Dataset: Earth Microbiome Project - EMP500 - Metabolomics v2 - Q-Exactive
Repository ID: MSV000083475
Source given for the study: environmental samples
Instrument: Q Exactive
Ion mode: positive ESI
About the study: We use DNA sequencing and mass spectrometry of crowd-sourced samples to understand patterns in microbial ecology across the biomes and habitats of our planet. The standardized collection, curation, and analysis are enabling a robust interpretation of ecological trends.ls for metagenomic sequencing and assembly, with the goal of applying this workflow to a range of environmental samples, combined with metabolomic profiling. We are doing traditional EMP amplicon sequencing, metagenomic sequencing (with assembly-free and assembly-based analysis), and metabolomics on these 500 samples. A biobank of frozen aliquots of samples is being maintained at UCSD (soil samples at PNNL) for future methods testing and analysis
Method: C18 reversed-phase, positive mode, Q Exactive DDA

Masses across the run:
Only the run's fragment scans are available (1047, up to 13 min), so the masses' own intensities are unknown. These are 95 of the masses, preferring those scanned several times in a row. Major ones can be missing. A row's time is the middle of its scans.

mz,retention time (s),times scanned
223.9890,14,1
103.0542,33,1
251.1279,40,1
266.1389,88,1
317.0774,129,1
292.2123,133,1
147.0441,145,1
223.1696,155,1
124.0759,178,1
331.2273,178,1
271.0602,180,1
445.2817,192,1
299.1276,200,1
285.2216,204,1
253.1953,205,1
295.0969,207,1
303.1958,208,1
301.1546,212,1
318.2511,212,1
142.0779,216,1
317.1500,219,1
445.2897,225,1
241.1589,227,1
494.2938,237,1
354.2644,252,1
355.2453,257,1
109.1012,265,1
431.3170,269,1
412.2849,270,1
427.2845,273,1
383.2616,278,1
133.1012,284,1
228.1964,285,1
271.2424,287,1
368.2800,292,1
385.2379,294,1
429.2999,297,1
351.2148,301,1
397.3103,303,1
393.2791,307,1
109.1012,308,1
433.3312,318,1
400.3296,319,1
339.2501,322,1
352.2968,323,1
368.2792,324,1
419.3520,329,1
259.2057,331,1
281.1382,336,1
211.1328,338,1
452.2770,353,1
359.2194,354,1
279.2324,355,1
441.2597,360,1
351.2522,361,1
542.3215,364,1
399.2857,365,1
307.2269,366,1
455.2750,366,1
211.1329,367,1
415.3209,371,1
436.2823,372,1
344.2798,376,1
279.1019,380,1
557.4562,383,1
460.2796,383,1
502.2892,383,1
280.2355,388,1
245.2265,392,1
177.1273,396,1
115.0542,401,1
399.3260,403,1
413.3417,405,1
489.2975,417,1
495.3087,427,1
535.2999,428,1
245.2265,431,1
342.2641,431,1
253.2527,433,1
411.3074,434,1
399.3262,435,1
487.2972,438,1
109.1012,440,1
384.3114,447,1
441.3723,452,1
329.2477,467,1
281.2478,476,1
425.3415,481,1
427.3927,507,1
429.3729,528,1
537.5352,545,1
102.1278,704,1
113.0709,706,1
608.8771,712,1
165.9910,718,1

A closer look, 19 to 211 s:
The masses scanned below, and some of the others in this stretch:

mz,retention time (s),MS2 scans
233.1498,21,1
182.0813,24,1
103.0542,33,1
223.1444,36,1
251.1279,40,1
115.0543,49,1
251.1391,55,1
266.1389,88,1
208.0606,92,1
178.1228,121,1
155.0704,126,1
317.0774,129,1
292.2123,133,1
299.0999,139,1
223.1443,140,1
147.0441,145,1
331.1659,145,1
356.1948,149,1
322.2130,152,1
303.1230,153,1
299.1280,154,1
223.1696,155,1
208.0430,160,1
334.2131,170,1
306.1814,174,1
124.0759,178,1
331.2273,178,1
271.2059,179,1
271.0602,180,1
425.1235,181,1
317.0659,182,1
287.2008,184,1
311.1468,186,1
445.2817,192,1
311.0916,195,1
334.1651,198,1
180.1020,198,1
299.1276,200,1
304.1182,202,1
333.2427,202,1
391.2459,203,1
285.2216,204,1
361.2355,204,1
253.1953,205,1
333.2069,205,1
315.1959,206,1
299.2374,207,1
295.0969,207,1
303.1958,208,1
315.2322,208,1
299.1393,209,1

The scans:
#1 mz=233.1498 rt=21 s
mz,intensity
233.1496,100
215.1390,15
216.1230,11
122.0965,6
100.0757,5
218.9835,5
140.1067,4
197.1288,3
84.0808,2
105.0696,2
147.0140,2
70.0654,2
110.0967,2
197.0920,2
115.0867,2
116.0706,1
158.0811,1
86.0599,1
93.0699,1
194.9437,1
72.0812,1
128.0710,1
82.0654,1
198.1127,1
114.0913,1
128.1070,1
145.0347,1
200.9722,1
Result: Ion formula C10H21N2O4+; adduct and structure open.

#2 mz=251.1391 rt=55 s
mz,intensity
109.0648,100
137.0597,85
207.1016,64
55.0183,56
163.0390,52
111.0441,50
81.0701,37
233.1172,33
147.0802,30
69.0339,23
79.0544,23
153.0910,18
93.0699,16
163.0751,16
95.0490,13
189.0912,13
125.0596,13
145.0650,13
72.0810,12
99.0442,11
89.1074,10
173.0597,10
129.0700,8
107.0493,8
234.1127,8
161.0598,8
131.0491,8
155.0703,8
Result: C13H19N2O3+; most likely C13H18N2O3 as [M+H]+. No structure assigned.

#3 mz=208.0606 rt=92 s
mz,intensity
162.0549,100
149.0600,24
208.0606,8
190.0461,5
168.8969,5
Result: C10H10NO4+; most likely C10H9NO4 as [M+H]+. No structure assigned.

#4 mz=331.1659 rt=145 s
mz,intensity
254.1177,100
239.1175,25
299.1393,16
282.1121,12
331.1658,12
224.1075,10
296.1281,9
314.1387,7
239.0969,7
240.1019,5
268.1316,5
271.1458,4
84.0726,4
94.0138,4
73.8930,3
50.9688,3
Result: C18H23N2O4+; most likely C18H22N2O4 as [M+H]+. No structure assigned.

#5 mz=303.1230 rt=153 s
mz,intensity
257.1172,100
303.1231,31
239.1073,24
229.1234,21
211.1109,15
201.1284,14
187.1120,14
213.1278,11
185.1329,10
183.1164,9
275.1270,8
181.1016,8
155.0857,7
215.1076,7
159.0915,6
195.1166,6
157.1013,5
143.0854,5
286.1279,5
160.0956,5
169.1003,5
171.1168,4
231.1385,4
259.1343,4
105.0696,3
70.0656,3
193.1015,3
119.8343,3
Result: Ion formula C17H19O5+; adduct and structure open.

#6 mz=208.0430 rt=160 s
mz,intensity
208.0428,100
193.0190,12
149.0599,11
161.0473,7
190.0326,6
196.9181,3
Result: Ion formula C10H10NO2S+; adduct and structure open.

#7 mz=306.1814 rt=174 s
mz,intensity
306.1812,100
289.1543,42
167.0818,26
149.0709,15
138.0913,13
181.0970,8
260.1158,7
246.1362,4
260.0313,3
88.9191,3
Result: Tentative composition C16H24N3O3+.

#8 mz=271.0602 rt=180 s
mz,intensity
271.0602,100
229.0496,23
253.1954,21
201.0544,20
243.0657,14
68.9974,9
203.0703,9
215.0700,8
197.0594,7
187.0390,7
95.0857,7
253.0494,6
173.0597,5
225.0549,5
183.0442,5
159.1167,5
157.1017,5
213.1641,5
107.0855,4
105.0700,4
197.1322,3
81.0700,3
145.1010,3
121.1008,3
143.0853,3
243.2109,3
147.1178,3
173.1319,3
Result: Ion formula C15H11O5+; adduct and structure open.

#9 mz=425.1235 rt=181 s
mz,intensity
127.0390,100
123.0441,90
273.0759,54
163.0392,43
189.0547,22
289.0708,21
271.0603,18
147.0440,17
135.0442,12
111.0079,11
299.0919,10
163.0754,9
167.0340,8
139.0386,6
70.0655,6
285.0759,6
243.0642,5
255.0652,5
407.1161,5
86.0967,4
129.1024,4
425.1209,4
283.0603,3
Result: Ion formula C23H21O8+; adduct and structure open.

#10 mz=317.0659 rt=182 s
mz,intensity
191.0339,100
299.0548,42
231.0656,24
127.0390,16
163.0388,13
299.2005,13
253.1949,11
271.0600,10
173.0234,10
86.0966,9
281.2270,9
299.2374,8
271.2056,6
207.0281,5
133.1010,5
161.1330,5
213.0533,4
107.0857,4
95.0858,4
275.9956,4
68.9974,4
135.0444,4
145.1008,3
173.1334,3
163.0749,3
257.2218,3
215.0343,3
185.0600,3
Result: Ion formula C16H13O7+; adduct and structure open.

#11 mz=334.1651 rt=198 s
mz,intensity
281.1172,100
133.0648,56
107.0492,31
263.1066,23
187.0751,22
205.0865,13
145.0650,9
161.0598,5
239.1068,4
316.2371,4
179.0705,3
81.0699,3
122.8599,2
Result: Ion formula C18H24NO5+; adduct and structure open.

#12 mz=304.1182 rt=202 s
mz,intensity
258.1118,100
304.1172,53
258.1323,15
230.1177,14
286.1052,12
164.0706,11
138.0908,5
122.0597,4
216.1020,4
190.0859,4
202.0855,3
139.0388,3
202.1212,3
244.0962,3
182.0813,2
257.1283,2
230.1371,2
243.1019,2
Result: C16H18NO5+; most likely C16H17NO5 as [M+H]+. No structure assigned.

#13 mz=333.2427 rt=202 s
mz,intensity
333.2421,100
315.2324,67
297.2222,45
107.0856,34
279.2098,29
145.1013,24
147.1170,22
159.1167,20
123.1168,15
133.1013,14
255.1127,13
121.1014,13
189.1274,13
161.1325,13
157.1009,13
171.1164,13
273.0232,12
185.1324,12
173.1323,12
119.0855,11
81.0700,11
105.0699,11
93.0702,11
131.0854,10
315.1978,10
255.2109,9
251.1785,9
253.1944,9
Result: Level 3: related to the [M+H-H2O]+ ion of aphidicolin, CC1(CO)C(O)CCC2(C)C1CCC1CC3CC12CCC3(O)CO, with +C (+12.0000 Da). Ion formula C21H33O3+. The scaffold is a hypothesis.

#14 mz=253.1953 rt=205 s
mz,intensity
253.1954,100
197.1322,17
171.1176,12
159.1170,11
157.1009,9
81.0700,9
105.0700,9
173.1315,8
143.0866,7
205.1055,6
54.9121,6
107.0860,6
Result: Ion formula C19H25+; adduct and structure open.
Candidates, with the chance of each: Dehydroepiandrosterone, CC12CCC3C(CC=C4CC(O)CCC43C)C1CCC2=O as [M+H-2H2O]+: 0.22; Cc1ccc2c(c1)C(O)CC1C2CCC2(C)CCCC12 as [M+H-H2O]+: 0.03; not listed: 0.75

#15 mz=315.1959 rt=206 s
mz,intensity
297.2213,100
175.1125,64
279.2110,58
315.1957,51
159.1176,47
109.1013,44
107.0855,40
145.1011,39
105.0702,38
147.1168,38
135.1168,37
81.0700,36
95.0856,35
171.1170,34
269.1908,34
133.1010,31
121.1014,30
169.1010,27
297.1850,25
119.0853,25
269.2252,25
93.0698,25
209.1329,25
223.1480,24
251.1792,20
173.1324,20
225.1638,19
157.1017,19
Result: Precursor loses H2O to 297.1850, CH2O2 to 269.1908, CH2O2 + H2O to 251.1792. Ion formula C20H27O3+; adduct and structure open.

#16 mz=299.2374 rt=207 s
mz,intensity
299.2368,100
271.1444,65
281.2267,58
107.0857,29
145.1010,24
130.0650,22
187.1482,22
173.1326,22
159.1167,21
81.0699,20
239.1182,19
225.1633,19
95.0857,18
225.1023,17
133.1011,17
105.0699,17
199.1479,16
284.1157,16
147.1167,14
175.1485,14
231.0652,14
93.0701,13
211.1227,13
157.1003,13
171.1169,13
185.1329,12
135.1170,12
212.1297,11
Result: Precursor loses H2O to 281.2267. Small ions: 173.1326 C13H17+, 159.1167 C12H15+, 145.1010 C11H13+, 107.0857 C8H11+, 81.0699 C6H9+. Formula: undetermined. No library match.

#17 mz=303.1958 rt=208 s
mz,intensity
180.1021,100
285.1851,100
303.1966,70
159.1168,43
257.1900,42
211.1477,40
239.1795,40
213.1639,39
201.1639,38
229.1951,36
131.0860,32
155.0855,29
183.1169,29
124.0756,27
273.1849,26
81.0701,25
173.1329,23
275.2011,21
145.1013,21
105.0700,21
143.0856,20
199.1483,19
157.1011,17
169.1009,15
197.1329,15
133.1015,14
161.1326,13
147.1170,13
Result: Precursor loses H2O to 285.1851, CH2O2 to 257.1900, CH2O2 + H2O to 239.1795, C2H2O3 to 229.1951. Ion formula C19H27O3+; adduct and structure open.

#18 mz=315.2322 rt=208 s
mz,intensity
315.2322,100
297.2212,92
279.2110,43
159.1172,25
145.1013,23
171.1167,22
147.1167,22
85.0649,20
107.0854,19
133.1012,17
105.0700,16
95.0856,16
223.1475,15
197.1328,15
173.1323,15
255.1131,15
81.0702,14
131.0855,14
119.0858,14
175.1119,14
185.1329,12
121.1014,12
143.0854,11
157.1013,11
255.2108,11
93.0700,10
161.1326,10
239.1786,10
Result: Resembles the [M+H]+ spectrum of pregnenolone (CC(=O)C1CCC2C3CC=C4CC(O)CCC4(C)C3CCC12C, m/z 317.2475); the precursor differs by -H2. Ion C21H31O2+, neutral C21H30O2. Reads as two fewer hydrogens (one more ring or double bond). The formula is firmer than the structure.

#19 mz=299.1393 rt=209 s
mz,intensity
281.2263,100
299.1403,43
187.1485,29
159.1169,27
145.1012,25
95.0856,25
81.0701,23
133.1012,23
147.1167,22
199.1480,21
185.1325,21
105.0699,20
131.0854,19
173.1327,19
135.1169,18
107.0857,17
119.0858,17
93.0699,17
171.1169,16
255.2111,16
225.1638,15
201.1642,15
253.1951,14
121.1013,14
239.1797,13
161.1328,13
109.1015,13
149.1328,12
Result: Tentative composition C17H19N2O3+. Another ion of the same compound would help confirm this.

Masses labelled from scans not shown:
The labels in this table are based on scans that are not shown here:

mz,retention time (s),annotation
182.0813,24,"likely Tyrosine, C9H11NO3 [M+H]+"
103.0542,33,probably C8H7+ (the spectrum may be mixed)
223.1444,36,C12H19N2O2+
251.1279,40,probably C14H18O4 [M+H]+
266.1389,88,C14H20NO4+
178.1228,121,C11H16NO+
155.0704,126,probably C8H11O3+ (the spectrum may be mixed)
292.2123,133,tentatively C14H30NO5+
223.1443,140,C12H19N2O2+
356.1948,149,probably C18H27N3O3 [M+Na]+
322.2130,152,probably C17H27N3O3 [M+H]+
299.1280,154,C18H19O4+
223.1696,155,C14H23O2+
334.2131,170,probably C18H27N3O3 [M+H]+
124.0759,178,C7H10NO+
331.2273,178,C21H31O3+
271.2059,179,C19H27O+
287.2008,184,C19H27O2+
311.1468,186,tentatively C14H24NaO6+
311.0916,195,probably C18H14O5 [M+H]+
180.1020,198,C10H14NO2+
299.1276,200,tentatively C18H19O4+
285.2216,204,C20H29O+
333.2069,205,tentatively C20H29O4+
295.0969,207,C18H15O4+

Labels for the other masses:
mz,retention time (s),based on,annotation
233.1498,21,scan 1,C10H21N2O4+
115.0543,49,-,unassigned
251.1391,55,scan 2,probably C13H18N2O3 [M+H]+
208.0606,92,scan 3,probably C10H9NO4 [M+H]+
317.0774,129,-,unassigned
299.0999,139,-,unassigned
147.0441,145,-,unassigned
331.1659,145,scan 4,probably C18H22N2O4 [M+H]+
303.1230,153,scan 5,C17H19O5+
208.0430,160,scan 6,C10H10NO2S+
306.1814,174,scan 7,tentatively C16H24N3O3+
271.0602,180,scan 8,C15H11O5+
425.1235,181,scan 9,C23H21O8+
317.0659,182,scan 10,C16H13O7+
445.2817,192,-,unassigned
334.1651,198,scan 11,C18H24NO5+
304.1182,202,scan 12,probably C16H17NO5 [M+H]+
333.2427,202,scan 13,C21H33O3+
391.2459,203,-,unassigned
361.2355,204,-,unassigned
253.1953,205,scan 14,C19H25+
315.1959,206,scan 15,C20H27O3+
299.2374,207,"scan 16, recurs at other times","unassigned (perhaps background, or a peak's tail)"
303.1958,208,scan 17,C19H27O3+
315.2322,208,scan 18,probably C21H30O2 [M+H]+
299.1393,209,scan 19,tentatively C17H19N2O3+